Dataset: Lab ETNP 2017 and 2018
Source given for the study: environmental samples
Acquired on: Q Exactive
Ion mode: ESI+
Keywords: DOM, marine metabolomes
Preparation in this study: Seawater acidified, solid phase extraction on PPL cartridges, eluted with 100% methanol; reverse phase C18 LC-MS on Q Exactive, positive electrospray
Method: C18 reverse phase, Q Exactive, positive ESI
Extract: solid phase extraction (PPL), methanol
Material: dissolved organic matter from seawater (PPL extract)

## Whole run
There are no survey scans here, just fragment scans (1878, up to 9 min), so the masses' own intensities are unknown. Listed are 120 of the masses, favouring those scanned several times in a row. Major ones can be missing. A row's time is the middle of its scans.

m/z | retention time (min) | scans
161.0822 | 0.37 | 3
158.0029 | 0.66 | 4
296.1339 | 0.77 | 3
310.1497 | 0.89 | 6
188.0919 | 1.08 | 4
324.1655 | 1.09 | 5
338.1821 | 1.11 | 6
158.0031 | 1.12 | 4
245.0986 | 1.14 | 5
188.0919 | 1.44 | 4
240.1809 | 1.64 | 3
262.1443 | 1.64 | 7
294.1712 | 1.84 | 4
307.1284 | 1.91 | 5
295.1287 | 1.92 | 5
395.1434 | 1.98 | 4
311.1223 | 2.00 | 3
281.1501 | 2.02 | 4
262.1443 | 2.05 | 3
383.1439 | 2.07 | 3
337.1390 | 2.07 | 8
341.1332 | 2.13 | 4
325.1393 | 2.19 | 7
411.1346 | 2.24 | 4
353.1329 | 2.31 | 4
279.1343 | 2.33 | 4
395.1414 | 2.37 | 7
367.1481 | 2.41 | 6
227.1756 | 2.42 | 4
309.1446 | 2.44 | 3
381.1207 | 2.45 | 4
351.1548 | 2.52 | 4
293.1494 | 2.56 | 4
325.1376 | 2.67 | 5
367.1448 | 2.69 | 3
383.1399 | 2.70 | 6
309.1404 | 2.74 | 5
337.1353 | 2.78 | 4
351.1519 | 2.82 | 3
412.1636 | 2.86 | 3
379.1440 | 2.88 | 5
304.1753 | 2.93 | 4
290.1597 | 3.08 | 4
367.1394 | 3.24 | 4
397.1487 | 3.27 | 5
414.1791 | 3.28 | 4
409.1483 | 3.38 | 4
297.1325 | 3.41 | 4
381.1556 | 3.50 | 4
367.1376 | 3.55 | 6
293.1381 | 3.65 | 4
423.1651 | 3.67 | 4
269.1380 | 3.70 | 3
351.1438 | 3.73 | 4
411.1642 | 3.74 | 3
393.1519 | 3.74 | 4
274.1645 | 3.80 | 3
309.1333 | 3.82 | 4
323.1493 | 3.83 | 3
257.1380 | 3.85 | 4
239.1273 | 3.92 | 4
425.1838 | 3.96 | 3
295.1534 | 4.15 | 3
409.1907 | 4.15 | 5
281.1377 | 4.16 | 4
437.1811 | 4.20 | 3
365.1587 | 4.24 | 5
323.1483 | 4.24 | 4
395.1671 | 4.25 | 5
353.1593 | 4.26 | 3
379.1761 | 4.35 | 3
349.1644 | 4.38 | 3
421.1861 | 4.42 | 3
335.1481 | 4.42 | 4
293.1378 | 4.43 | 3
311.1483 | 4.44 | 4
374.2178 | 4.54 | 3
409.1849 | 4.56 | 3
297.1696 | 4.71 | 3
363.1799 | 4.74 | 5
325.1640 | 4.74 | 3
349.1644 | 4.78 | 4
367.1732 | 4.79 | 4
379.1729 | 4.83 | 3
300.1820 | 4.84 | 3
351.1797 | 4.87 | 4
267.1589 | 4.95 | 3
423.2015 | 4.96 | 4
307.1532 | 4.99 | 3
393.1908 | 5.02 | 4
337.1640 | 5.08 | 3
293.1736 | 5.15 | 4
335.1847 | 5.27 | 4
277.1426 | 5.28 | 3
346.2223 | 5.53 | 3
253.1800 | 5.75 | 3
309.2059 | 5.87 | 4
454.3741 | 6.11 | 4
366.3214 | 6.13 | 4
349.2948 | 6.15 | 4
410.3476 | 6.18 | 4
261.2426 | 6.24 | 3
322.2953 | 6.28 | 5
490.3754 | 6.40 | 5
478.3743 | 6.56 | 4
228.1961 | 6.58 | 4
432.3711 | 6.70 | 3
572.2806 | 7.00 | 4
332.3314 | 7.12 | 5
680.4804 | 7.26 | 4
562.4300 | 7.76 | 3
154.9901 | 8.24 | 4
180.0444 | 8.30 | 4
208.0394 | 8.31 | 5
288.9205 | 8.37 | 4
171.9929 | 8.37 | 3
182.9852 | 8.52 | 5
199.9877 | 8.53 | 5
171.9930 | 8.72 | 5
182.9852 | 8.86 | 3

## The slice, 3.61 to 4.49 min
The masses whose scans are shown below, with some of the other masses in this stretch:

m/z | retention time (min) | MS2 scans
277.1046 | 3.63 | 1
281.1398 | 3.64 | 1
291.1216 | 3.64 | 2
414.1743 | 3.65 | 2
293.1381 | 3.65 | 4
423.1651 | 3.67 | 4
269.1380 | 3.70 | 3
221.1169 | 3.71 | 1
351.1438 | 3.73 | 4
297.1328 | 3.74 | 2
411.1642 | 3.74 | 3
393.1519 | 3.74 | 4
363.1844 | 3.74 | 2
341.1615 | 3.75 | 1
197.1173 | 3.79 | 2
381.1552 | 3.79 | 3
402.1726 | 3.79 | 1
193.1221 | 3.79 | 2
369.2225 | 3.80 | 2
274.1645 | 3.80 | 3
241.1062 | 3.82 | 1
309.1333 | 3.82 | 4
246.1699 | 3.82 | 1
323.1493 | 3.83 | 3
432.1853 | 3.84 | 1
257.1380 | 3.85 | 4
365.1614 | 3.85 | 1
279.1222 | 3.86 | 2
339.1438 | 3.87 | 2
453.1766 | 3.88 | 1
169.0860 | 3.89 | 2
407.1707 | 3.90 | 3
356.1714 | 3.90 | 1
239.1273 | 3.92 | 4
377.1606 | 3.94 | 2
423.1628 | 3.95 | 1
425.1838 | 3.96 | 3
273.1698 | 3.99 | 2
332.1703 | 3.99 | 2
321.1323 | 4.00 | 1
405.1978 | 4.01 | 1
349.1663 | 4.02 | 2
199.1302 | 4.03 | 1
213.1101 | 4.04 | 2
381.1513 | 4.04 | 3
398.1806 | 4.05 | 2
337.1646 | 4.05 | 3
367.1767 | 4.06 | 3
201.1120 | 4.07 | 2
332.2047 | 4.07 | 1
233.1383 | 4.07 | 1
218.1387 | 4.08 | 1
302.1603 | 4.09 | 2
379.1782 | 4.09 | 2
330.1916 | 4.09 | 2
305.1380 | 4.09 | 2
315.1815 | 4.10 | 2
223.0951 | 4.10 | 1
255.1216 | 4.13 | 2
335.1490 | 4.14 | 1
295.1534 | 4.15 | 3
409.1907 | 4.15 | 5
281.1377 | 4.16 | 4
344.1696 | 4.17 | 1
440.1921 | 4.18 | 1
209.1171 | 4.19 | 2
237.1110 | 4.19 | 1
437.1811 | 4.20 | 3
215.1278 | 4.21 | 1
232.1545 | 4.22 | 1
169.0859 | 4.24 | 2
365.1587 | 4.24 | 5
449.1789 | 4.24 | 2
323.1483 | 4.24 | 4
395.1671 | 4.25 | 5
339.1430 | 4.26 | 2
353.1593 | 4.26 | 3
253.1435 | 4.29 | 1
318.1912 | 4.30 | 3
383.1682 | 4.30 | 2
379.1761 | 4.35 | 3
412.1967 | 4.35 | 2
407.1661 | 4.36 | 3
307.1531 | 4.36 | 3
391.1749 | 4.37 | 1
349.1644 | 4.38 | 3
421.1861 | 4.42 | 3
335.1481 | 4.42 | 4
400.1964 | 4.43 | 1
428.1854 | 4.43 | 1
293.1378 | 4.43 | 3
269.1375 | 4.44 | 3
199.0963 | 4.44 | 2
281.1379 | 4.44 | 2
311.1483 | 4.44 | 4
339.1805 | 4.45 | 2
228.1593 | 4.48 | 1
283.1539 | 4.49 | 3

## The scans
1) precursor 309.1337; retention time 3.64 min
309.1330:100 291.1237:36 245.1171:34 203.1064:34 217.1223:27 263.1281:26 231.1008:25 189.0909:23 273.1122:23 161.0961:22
Ion formula C16H21O6+; adduct and structure open.
Peak formulas, by exact mass:
  161.0961 C11H13O+
  189.0909 C12H13O2+
  203.1064 C13H15O2+
  217.1223 C14H17O2+ (loss of C2H4O4)
  231.1008 C14H15O3+ (loss of C2H6O3)
  245.1171 C15H17O3+ (loss of CH2O2 + H2O)
  263.1281 C15H19O4+ (loss of CH2O2)
  273.1122 C16H17O4+ (loss of 2 H2O)
  291.1237 C16H19O5+ (loss of H2O)
  309.1330 precursor

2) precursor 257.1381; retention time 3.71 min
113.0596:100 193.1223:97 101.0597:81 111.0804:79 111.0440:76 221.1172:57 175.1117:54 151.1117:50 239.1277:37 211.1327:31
Ion formula C13H21O5+; adduct and structure open.
Peak formulas, by exact mass:
  101.0597 C5H9O2+
  111.0440 C6H7O2+
  111.0804 C7H11O+
  113.0596 C6H9O2+
  151.1117 C10H15O+
  175.1117 C12H15O+
  193.1223 C12H17O2+ (loss of CH2O2 + H2O)
  211.1327 C12H19O3+ (loss of CH2O2)
  221.1172 C13H17O3+ (loss of 2 H2O)
  239.1277 C13H19O4+ (loss of H2O)

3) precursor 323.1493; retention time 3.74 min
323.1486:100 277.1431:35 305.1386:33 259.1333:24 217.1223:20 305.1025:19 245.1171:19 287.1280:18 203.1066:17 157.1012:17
Ion formula C17H23O6+; adduct and structure open.
Peak formulas, by exact mass:
  157.1012 C12H13+
  203.1066 C13H15O2+
  217.1223 C14H17O2+
  245.1171 C15H17O3+ (loss of C2H6O3)
  259.1333 C16H19O3+ (loss of CH2O2 + H2O)
  277.1431 C16H21O4+ (loss of CH2O2)
  287.1280 C17H19O4+ (loss of 2 H2O)
  305.1386 C17H21O5+ (loss of H2O)
  323.1486 precursor

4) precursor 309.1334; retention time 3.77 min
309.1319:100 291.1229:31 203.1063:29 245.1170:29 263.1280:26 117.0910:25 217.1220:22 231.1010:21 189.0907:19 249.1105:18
Ion C16H21O6+, likely [M+H]+ of C16H20O6; structure open.
Peak formulas, by exact mass:
  117.0910 C6H13O2+
  189.0907 C12H13O2+
  203.1063 C13H15O2+
  217.1220 C14H17O2+ (loss of C2H4O4)
  231.1010 C14H15O3+ (loss of C2H6O3)
  245.1170 C15H17O3+ (loss of CH2O2 + H2O)
  263.1280 C15H19O4+ (loss of CH2O2)
  291.1229 C16H19O5+ (loss of H2O)
  309.1319 precursor

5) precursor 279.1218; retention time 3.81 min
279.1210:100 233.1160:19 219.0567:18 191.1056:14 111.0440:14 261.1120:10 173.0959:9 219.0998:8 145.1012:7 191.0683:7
Best ion formula, uncertain: C13H20NaO5+. Another ion of the same compound would help confirm this.
Peak formulas, by exact mass:
  111.0440 C6H7O2+
  145.1012 C11H13+
  173.0959 C12H13O+
  191.0683 C9H12NaO3+ (loss of C4H8O2)
  219.0998 C11H16NaO3+ (loss of C2H4O2)
  279.1210 precursor

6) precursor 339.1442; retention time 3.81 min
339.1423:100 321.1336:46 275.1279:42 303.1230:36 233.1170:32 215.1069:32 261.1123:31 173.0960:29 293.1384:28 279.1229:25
Ion formula C17H23O7+; adduct and structure open.
Peak formulas, by exact mass:
  173.0960 C12H13O+
  215.1069 C14H15O2+
  233.1170 C14H17O3+
  261.1123 C15H17O4+ (loss of C2H6O3)
  275.1279 C16H19O4+ (loss of CH2O2 + H2O)
  279.1229 C15H19O5+ (loss of C2H4O2)
  293.1384 C16H21O5+ (loss of CH2O2)
  303.1230 C17H19O5+ (loss of 2 H2O)
  321.1336 C17H21O6+ (loss of H2O)
  339.1423 precursor

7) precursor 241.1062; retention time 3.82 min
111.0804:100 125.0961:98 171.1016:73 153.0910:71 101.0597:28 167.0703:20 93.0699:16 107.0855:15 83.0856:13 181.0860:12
Ion C12H17O5+, likely [M+H]+ of C12H16O5; structure open.
Peak formulas, by exact mass:
  83.0856 C6H11+
  93.0699 C7H9+
  101.0597 C5H9O2+
  107.0855 C8H11+
  111.0804 C7H11O+
  125.0961 C8H13O+
  153.0910 C9H13O2+ (loss of C3H4O3)
  167.0703 C9H11O3+ (loss of C3H6O2)
  171.1016 C9H15O3+ (loss of C3H2O2)
  181.0860 C10H13O3+ (loss of C2H4O2)

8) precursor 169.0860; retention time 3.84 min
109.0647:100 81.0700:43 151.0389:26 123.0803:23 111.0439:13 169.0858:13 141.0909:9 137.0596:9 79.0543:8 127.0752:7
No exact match. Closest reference: Vanylglycol, COc1cc(C(O)CO)ccc1O ([M+H-H2O]+ 167.0703), shifted by +2.0157 (+H2). That gives C9H13O3+. Treat the relationship as a lead only.
Peak formulas, by exact mass:
  79.0543 C6H7+ (loss of C3H6O3)
  81.0700 C6H9+ (loss of C3H4O3)
  109.0647 C7H9O+ (loss of C2H4O2)
  111.0439 C6H7O2+ (loss of C3H6O)
  127.0752 C7H11O2+ (loss of C2H2O)
  137.0596 C8H9O2+ (loss of CH4O)
  169.0858 precursor

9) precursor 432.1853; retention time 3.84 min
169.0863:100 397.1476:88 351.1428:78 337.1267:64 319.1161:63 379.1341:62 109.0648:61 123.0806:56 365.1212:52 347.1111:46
Best ion formula, uncertain: C19H30NO10+. Another ion of the same compound would help confirm this.
Peak formulas, by exact mass:
  109.0648 C7H9O+
  169.0863 C9H13O3+
  337.1267 C17H21O7+
  347.1111 C18H19O7+
  351.1428 C18H23O7+
  397.1476 C19H25O9+ (loss of H2O + NH3)

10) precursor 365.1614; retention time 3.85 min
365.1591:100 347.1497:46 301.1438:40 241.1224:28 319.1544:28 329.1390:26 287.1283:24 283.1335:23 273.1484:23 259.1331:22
Ion C19H25O7+, likely [M+H]+ of C19H24O7; structure open.
Peak formulas, by exact mass:
  241.1224 C16H17O2+
  259.1331 C16H19O3+
  273.1484 C17H21O3+ (loss of C2H4O4)
  283.1335 C18H19O3+
  287.1283 C17H19O4+ (loss of C2H6O3)
  301.1438 C18H21O4+ (loss of CH2O2 + H2O)
  319.1544 C18H23O5+ (loss of CH2O2)
  329.1390 C19H21O5+ (loss of 2 H2O)
  347.1497 C19H23O6+ (loss of H2O)
  365.1591 precursor

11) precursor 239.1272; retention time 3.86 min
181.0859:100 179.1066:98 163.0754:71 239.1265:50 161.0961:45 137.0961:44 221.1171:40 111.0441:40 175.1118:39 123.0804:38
Ion formula C13H19O4+; adduct and structure open.
Peak formulas, by exact mass:
  111.0441 C6H7O2+
  137.0961 C9H13O+
  161.0961 C11H13O+ (loss of C2H6O3)
  163.0754 C10H11O2+ (loss of C3H8O2)
  175.1118 C12H15O+ (loss of CH2O2 + H2O)
  179.1066 C11H15O2+ (loss of C2H4O2)
  181.0859 C10H13O3+ (loss of C3H6O)
  221.1171 C13H17O3+ (loss of H2O)
  239.1265 precursor

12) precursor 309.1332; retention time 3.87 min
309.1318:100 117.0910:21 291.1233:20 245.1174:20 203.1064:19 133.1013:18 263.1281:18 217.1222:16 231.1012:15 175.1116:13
Ion formula C16H21O6+; adduct and structure open.
Peak formulas, by exact mass:
  117.0910 C6H13O2+
  133.1013 C10H13+
  175.1116 C12H15O+
  203.1064 C13H15O2+
  217.1222 C14H17O2+ (loss of C2H4O4)
  231.1012 C14H15O3+ (loss of C2H6O3)
  245.1174 C15H17O3+ (loss of CH2O2 + H2O)
  263.1281 C15H19O4+ (loss of CH2O2)
  291.1233 C16H19O5+ (loss of H2O)
  309.1318 precursor

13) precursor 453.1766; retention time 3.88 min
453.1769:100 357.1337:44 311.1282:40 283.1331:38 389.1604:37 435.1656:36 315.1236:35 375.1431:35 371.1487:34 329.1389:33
Ion C22H29O10+, likely [M+H]+ of C22H28O10; structure open.
Peak formulas, by exact mass:
  283.1331 C18H19O3+
  311.1282 C19H19O4+
  315.1236 C18H19O5+
  329.1389 C19H21O5+
  357.1337 C20H21O6+
  371.1487 C21H23O6+
  375.1431 C20H23O7+ (loss of C2H6O3)
  389.1604 C21H25O7+ (loss of CH2O2 + H2O)
  435.1656 C22H27O9+ (loss of H2O)
  453.1769 precursor

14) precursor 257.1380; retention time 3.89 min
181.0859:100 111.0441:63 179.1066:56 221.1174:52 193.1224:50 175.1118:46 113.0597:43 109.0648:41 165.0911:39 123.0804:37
Ion formula C13H21O5+; adduct and structure open.
Peak formulas, by exact mass:
  109.0648 C7H9O+
  111.0441 C6H7O2+
  113.0597 C6H9O2+
  165.0911 C10H13O2+ (loss of C3H8O3)
  175.1118 C12H15O+
  179.1066 C11H15O2+ (loss of C2H6O3)
  181.0859 C10H13O3+ (loss of C3H8O2)
  193.1224 C12H17O2+ (loss of CH2O2 + H2O)
  221.1174 C13H17O3+ (loss of 2 H2O)

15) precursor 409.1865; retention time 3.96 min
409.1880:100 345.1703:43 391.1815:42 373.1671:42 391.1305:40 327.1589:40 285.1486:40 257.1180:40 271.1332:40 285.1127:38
Ion C21H29O8+, likely [M+H]+ of C21H28O8; structure open.
Peak formulas, by exact mass:
  257.1180 C16H17O3+
  271.1332 C17H19O3+
  285.1486 C18H21O3+
  327.1589 C20H23O4+
  345.1703 C20H25O5+ (loss of CH2O2 + H2O)
  409.1880 precursor

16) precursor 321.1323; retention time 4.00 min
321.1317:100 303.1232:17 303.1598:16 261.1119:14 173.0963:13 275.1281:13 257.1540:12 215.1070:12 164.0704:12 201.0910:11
Ion C17H21O6+, likely [M+H]+ of C17H20O6; structure open.
Peak formulas, by exact mass:
  173.0963 C12H13O+
  201.0910 C13H13O2+
  215.1070 C14H15O2+
  261.1119 C15H17O4+ (loss of C2H4O2)
  275.1281 C16H19O4+ (loss of CH2O2)
  303.1232 C17H19O5+ (loss of H2O)
  321.1317 precursor

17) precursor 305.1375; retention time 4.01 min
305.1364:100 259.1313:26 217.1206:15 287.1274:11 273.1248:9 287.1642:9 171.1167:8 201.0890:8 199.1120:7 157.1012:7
Neutral losses: H2O to 287.1274, CH2O2 to 259.1313. Small ions: 171.1167 C13H15+, 157.1012 C12H13+.

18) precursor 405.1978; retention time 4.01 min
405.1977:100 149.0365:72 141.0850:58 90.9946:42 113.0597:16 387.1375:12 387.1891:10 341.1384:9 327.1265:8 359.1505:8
Small ions: 113.0597 C6H9O2+.

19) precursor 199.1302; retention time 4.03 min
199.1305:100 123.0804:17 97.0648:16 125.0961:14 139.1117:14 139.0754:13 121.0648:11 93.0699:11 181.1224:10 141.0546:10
Ion formula C9H20NaO3+; adduct and structure open. Another ion of the same compound would help confirm this.

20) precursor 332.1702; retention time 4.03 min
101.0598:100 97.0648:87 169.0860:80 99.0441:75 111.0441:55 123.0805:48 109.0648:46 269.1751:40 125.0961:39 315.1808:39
Ion C15H26NO7+, likely [M+NH4]+ of C15H22O7; structure open.
Peak formulas, by exact mass:
  97.0648 C6H9O+
  99.0441 C5H7O2+
  101.0598 C5H9O2+
  109.0648 C7H9O+
  111.0441 C6H7O2+
  125.0961 C8H13O+
  169.0860 C9H13O3+

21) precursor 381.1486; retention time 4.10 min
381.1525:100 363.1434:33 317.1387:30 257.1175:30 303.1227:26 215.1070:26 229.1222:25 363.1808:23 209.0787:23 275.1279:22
Probably not a sample metabolite as such: calcium adduct ion, CaC14H31NO6S+.

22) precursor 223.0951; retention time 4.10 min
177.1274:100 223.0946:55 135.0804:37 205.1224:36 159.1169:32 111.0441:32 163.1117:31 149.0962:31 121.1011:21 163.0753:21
Best ion formula, uncertain: C10H16NaO4+.
Peak formulas, by exact mass:
  111.0441 C6H7O2+
  135.0804 C9H11O+
  149.0962 C10H13O+
  163.0753 C10H11O2+
  223.0946 precursor

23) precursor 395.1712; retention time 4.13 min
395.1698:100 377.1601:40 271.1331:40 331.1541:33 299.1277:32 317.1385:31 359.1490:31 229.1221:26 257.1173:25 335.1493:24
Ion C20H27O8+, likely [M+H]+ of C20H26O8; structure open.
Peak formulas, by exact mass:
  229.1221 C15H17O2+
  257.1173 C16H17O3+
  271.1331 C17H19O3+
  299.1277 C18H19O4+
  317.1385 C18H21O5+ (loss of C2H6O3)
  331.1541 C19H23O5+ (loss of CH2O2 + H2O)
  335.1493 C18H23O6+ (loss of C2H4O2)
  359.1490 C20H23O6+ (loss of 2 H2O)
  377.1601 C20H25O7+ (loss of H2O)
  395.1698 precursor

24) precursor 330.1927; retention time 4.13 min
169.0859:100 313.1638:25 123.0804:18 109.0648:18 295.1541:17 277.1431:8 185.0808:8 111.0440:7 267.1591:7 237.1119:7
Ion C16H28NO6+, likely [M+NH4]+ of C16H24O6; structure open.
Peak formulas, by exact mass:
  109.0648 C7H9O+
  111.0440 C6H7O2+
  169.0859 C9H13O3+
  185.0808 C9H13O4+
  237.1119 C13H17O4+
  267.1591 C15H23O4+ (loss of CH5NO2)
  277.1431 C16H21O4+ (loss of 2 H2O + NH3)
  295.1541 C16H23O5+ (loss of H2O + NH3)
  313.1638 C16H25O6+ (loss of NH3)

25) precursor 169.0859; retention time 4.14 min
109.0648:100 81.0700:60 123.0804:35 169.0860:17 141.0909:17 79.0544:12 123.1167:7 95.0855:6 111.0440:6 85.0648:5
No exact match. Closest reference: Vanylglycol, COc1cc(C(O)CO)ccc1O ([M+H-H2O]+ 167.0703), shifted by +2.0157 (+H2). That gives C9H13O3+. The scaffold is a hypothesis.
Peak formulas, by exact mass:
  79.0544 C6H7+ (loss of C3H6O3)
  81.0700 C6H9+ (loss of C3H4O3)
  109.0648 C7H9O+ (loss of C2H4O2)
  111.0440 C6H7O2+ (loss of C3H6O)
  169.0860 precursor

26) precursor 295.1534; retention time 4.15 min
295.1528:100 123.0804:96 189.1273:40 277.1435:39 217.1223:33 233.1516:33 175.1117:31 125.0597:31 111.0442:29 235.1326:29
Appears at about the same time as scan 24, and the two masses fit one molecule, C16H24O6, as [M+NH4]+ there and [M+H-H2O]+ here. That would make the ion C16H23O5+.
Peak formulas, by exact mass:
  111.0442 C6H7O2+
  125.0597 C7H9O2+
  175.1117 C12H15O+
  189.1273 C13H17O+
  217.1223 C14H17O2+ (loss of C2H6O3)
  235.1326 C14H19O3+ (loss of C2H4O2)
  277.1435 C16H21O4+ (loss of H2O)
  295.1528 precursor

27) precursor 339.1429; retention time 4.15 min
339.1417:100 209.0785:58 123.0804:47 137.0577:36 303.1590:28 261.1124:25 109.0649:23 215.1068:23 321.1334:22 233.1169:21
Neutral losses: H2O to 321.1334. Small ions: 109.0649 C7H9O+. Formula candidates: C15H24NaO7+, score 0.08.

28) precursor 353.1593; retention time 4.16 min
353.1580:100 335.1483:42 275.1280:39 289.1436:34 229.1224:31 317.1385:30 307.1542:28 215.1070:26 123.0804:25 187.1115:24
Ion C18H25O7+, likely [M+H]+ of C18H24O7; structure open.
Peak formulas, by exact mass:
  187.1115 C13H15O+
  215.1070 C14H15O2+
  229.1224 C15H17O2+
  275.1280 C16H19O4+ (loss of C2H6O3)
  289.1436 C17H21O4+ (loss of CH2O2 + H2O)
  307.1542 C17H23O5+ (loss of CH2O2)
  317.1385 C18H21O5+ (loss of 2 H2O)
  335.1483 C18H23O6+ (loss of H2O)
  353.1580 precursor

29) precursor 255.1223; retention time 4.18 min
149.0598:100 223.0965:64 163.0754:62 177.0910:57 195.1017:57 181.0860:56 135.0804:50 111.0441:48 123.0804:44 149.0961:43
Ion C13H19O5+, likely [M+H]+ of C13H18O5; structure open.
Peak formulas, by exact mass:
  111.0441 C6H7O2+
  135.0804 C9H11O+
  149.0598 C9H9O2+
  149.0961 C10H13O+
  163.0754 C10H11O2+ (loss of C3H8O3)
  177.0910 C11H13O2+ (loss of C2H6O3)
  181.0860 C10H13O3+ (loss of C3H6O2)
  195.1017 C11H15O3+ (loss of C2H4O2)
  223.0965 C12H15O4+ (loss of CH4O)

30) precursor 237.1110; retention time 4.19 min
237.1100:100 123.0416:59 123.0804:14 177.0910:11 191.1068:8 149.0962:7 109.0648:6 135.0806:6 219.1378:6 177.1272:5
Elutes with scan 29, and together they fit one molecule, C13H18O5, as [M+H]+ there and [M+H-H2O]+ here. From this scan alone: Ion C11H18NaO4+, likely [M+Na]+ of C11H18O4; structure open.
Peak formulas, by exact mass:
  109.0648 C7H9O+
  123.0416 C5H8NaO2+
  135.0806 C9H11O+
  149.0962 C10H13O+
  177.0910 C11H13O2+
  237.1100 precursor

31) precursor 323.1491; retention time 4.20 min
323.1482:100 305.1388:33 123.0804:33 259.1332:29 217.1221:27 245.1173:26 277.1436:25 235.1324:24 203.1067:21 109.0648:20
Ion C17H23O6+, likely [M+H]+ of C17H22O6; structure open.
Peak formulas, by exact mass:
  109.0648 C7H9O+
  203.1067 C13H15O2+
  217.1221 C14H17O2+
  235.1324 C14H19O3+ (loss of C3H4O3)
  245.1173 C15H17O3+ (loss of C2H6O3)
  259.1332 C16H19O3+ (loss of CH2O2 + H2O)
  277.1436 C16H21O4+ (loss of CH2O2)
  305.1388 C17H21O5+ (loss of H2O)
  323.1482 precursor

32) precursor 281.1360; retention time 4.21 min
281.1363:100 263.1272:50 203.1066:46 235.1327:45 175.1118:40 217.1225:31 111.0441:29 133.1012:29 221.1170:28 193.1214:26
Ion C13H22NaO5+, likely [M+Na]+ of C13H22O5; structure open.
Peak formulas, by exact mass:
  111.0441 C6H7O2+
  133.1012 C10H13+
  175.1118 C12H15O+
  193.1214 C12H17O2+
  203.1066 C13H15O2+
  221.1170 C13H17O3+
  281.1363 precursor

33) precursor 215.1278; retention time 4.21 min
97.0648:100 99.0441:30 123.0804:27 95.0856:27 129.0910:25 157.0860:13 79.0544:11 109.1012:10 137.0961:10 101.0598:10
Ion formula C11H19O4+; adduct and structure open.
Peak formulas, by exact mass:
  79.0544 C6H7+
  95.0856 C7H11+
  97.0648 C6H9O+
  99.0441 C5H7O2+
  101.0598 C5H9O2+
  109.1012 C8H13+
  129.0910 C7H13O2+ (loss of C4H6O2)
  137.0961 C9H13O+ (loss of C2H6O3)
  157.0860 C8H13O3+ (loss of C3H6O)

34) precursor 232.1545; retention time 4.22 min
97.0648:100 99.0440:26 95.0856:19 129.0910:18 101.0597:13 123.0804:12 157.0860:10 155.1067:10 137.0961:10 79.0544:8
Ion formula C11H22NO4+; adduct and structure open.
Peak formulas, by exact mass:
  79.0544 C6H7+
  95.0856 C7H11+
  97.0648 C6H9O+
  99.0440 C5H7O2+
  101.0597 C5H9O2+
  129.0910 C7H13O2+
  137.0961 C9H13O+
  155.1067 C9H15O2+ (loss of C2H7NO2)
  157.0860 C8H13O3+ (loss of C3H9NO)

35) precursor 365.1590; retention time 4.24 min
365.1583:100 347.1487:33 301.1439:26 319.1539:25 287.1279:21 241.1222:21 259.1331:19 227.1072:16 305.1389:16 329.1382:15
Ion formula C19H25O7+; adduct and structure open.
Peak formulas, by exact mass:
  227.1072 C15H15O2+
  241.1222 C16H17O2+
  259.1331 C16H19O3+
  287.1279 C17H19O4+ (loss of C2H6O3)
  301.1439 C18H21O4+ (loss of CH2O2 + H2O)
  305.1389 C17H21O5+ (loss of C2H4O2)
  319.1539 C18H23O5+ (loss of CH2O2)
  329.1382 C19H21O5+ (loss of 2 H2O)
  347.1487 C19H23O6+ (loss of H2O)
  365.1583 precursor

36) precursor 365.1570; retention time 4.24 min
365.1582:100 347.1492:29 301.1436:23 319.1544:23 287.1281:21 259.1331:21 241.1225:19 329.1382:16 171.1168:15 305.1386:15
Ion C19H25O7+, likely [M+H]+ of C19H24O7; structure open.
Peak formulas, by exact mass:
  171.1168 C13H15+
  241.1225 C16H17O2+
  259.1331 C16H19O3+
  287.1281 C17H19O4+ (loss of C2H6O3)
  301.1436 C18H21O4+ (loss of CH2O2 + H2O)
  305.1386 C17H21O5+ (loss of C2H4O2)
  319.1544 C18H23O5+ (loss of CH2O2)
  329.1382 C19H21O5+ (loss of 2 H2O)
  347.1492 C19H23O6+ (loss of H2O)
  365.1582 precursor

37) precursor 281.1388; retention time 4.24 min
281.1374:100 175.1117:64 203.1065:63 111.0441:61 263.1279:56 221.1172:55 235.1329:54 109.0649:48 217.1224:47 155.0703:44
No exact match. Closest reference: Burrodin, C=C1C(=O)OC2CC(C)C3C(O)CC(=O)C3(C)CC12 ([M+H]+ 265.1434), shifted by +15.9949 (+O). That gives C15H20O5 ([M+H]+). The formula is firmer than the structure.
Peak formulas, by exact mass:
  109.0649 C7H9O+
  111.0441 C6H7O2+
  175.1117 C12H15O+
  203.1065 C13H15O2+ (loss of C2H6O3)
  217.1224 C14H17O2+ (loss of CH2O2 + H2O)
  221.1172 C13H17O3+ (loss of C2H4O2)
  235.1329 C14H19O3+ (loss of CH2O2)
  263.1279 C15H19O4+ (loss of H2O)
  281.1374 precursor

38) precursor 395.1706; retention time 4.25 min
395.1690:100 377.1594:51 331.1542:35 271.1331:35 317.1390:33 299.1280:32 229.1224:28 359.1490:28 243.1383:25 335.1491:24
Ion formula C20H27O8+; adduct and structure open.
Peak formulas, by exact mass:
  229.1224 C15H17O2+
  243.1383 C16H19O2+
  271.1331 C17H19O3+
  299.1280 C18H19O4+
  317.1390 C18H21O5+ (loss of C2H6O3)
  331.1542 C19H23O5+ (loss of CH2O2 + H2O)
  335.1491 C18H23O6+ (loss of C2H4O2)
  359.1490 C20H23O6+ (loss of 2 H2O)
  377.1594 C20H25O7+ (loss of H2O)
  395.1690 precursor

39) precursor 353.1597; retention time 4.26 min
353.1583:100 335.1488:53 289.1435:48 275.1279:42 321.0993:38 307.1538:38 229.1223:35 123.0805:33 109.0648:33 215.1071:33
Ion C18H25O7+, likely [M+H]+ of C18H24O7; structure open.
Peak formulas, by exact mass:
  109.0648 C7H9O+
  215.1071 C14H15O2+
  229.1223 C15H17O2+
  275.1279 C16H19O4+ (loss of C2H6O3)
  289.1435 C17H21O4+ (loss of CH2O2 + H2O)
  307.1538 C17H23O5+ (loss of CH2O2)
  335.1488 C18H23O6+ (loss of H2O)
  353.1583 precursor

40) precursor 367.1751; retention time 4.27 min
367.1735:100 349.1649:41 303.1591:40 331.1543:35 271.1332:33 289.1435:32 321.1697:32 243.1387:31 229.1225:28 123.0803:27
Ion C19H27O7+, likely [M+H]+ of C19H26O7; structure open.
Peak formulas, by exact mass:
  229.1225 C15H17O2+
  243.1387 C16H19O2+
  271.1332 C17H19O3+
  289.1435 C17H21O4+ (loss of C2H6O3)
  303.1591 C18H23O4+ (loss of CH2O2 + H2O)
  321.1697 C18H25O5+ (loss of CH2O2)
  331.1543 C19H23O5+ (loss of 2 H2O)
  349.1649 C19H25O6+ (loss of H2O)
  367.1735 precursor

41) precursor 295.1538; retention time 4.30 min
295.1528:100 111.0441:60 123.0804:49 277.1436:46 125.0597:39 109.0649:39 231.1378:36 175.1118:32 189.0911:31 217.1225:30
Elutes with scan 24, and the two masses fit one molecule, C16H24O6, as [M+NH4]+ there and [M+H-H2O]+ here. So this ion is probably C16H23O5+.
Peak formulas, by exact mass:
  109.0649 C7H9O+
  111.0441 C6H7O2+
  125.0597 C7H9O2+
  175.1118 C12H15O+
  189.0911 C12H13O2+
  217.1225 C14H17O2+ (loss of C2H6O3)
  231.1378 C15H19O2+ (loss of CH2O2 + H2O)
  277.1436 C16H21O4+ (loss of H2O)
  295.1528 precursor

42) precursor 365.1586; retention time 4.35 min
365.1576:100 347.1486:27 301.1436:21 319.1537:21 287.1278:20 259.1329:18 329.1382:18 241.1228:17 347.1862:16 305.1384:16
Ion formula C19H25O7+; adduct and structure open.
Peak formulas, by exact mass:
  241.1228 C16H17O2+
  259.1329 C16H19O3+
  287.1278 C17H19O4+ (loss of C2H6O3)
  301.1436 C18H21O4+ (loss of CH2O2 + H2O)
  305.1384 C17H21O5+ (loss of C2H4O2)
  319.1537 C18H23O5+ (loss of CH2O2)
  329.1382 C19H21O5+ (loss of 2 H2O)
  347.1486 C19H23O6+ (loss of H2O)
  365.1576 precursor

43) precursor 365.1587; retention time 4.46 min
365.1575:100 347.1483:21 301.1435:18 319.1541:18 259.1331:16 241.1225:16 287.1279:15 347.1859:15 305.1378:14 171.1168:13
Ion C19H25O7+, likely [M+H]+ of C19H24O7; structure open.
Peak formulas, by exact mass:
  171.1168 C13H15+
  241.1225 C16H17O2+
  259.1331 C16H19O3+
  287.1279 C17H19O4+ (loss of C2H6O3)
  301.1435 C18H21O4+ (loss of CH2O2 + H2O)
  305.1378 C17H21O5+ (loss of C2H4O2)
  319.1541 C18H23O5+ (loss of CH2O2)
  347.1483 C19H23O6+ (loss of H2O)
  365.1575 precursor

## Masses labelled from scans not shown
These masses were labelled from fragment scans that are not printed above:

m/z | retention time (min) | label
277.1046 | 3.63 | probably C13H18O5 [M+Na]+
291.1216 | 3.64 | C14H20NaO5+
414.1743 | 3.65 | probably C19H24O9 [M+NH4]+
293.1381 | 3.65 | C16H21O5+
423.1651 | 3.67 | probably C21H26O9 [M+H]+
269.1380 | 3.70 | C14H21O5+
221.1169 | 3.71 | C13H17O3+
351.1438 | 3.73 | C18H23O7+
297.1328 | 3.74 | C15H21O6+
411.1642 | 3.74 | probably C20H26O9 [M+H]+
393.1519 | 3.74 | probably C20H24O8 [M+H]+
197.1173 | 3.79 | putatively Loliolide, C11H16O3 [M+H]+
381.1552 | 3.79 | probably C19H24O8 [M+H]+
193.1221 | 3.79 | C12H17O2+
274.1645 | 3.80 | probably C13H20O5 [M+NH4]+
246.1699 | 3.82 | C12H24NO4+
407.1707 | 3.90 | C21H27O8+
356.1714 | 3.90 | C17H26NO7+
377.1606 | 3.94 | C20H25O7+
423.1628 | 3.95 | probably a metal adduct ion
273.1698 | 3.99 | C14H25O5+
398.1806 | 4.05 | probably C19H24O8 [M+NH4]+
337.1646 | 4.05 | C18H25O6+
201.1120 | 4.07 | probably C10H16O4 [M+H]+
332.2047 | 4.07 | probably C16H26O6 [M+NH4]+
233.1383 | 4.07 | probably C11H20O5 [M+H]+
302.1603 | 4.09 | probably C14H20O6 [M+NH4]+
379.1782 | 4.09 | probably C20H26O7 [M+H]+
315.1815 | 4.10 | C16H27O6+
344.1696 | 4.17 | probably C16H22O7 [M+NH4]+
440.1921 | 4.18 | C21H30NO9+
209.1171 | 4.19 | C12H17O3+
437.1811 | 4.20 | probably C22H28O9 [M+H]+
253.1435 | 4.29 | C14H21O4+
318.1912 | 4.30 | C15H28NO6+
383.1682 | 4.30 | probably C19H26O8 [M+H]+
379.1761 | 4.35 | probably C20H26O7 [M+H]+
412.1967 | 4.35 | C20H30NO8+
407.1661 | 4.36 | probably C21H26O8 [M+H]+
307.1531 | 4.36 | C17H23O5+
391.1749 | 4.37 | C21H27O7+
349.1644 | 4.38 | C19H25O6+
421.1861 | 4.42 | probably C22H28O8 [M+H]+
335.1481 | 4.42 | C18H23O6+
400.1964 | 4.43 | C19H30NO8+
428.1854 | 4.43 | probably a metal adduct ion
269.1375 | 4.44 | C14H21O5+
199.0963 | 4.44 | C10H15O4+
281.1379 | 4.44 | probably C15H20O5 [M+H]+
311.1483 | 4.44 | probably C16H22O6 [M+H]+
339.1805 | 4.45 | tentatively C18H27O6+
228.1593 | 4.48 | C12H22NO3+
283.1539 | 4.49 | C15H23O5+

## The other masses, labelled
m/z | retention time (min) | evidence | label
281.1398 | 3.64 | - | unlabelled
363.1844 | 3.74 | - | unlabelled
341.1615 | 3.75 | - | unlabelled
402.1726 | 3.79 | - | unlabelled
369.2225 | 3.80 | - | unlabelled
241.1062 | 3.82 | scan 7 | probably C12H16O5 [M+H]+
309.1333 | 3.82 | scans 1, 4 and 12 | probably C16H20O6 [M+H]+
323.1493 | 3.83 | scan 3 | C17H23O6+
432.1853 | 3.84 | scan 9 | tentatively C19H30NO10+
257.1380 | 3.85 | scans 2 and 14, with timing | probably [M+H]+ of the molecule that gives 274.1645 (C13H20O5)
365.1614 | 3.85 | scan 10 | probably C19H24O7 [M+H]+
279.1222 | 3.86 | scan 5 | tentatively C13H20NaO5+
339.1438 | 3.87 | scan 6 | C17H23O7+
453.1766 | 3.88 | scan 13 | probably C22H28O10 [M+H]+
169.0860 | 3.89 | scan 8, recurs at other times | C9H13O3+ (perhaps background, or a peak's tail)
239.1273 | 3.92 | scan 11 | C13H19O4+
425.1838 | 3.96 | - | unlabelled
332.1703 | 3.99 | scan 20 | probably C15H22O7 [M+NH4]+
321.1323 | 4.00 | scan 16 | probably C17H20O6 [M+H]+
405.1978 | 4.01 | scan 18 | unlabelled
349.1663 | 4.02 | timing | probably [M+H-H2O]+ of the molecule that gives 367.1767 (C19H26O7)
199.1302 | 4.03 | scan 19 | probably C9H20NaO3+
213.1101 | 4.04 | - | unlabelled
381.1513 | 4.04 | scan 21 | probably a calcium adduct ion
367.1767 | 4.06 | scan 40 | probably C19H26O7 [M+H]+
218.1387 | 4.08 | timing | probably [M+NH4]+ of the molecule that gives 201.1120 (C10H16O4)
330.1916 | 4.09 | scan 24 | probably C16H24O6 [M+NH4]+
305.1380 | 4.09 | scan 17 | unlabelled
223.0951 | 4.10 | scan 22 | tentatively C10H16NaO4+
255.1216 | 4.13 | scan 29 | probably C13H18O5 [M+H]+
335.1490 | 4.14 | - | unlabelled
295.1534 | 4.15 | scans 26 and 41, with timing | probably [M+H-H2O]+ of the molecule that gives 330.1916 (C16H24O6)
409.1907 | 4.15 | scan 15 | probably C21H28O8 [M+H]+
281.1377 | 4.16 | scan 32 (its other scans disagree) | probably C13H22O5 [M+Na]+
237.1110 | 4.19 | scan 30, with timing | probably C11H18O4 [M+Na]+, though it may just be [M+H-H2O]+ of the molecule that gives 255.1216 (C13H18O5)
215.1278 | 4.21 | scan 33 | C11H19O4+
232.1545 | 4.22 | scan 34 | C11H22NO4+
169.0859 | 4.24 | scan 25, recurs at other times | C9H13O3+ (perhaps background, or a peak's tail)
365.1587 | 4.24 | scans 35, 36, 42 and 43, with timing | probably [M+H-H2O]+ of the molecule that gives 383.1682 (C19H26O8)
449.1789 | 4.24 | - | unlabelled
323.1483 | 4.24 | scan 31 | probably C17H22O6 [M+H]+
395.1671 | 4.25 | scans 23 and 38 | probably C20H26O8 [M+H]+
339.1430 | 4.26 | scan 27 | unlabelled
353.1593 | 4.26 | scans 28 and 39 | probably C18H24O7 [M+H]+
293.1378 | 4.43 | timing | probably [M+H-H2O]+ of the molecule that gives 311.1483 (C16H22O6)

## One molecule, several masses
- At 3.80 min, 2 masses probably come from one molecule, C13H20O5: 274.1645 [M+NH4]+ and 257.1380 [M+H]+.
- At 4.06 min, 2 masses probably come from one molecule, C19H26O7: 367.1767 [M+H]+ and 349.1663 [M+H-H2O]+.
- At 4.07 min, 2 masses probably come from one molecule, C10H16O4: 201.1120 [M+H]+ and 218.1387 [M+NH4]+.
- At 4.09 min, 2 masses probably come from one molecule, C16H24O6: 330.1916 [M+NH4]+ and 295.1534 [M+H-H2O]+.
- At 4.30 min, 2 masses probably come from one molecule, C19H26O8: 383.1682 [M+H]+ and 365.1587 [M+H-H2O]+.
- At 4.44 min, 2 masses probably come from one molecule, C16H22O6: 311.1483 [M+H]+ and 293.1378 [M+H-H2O]+.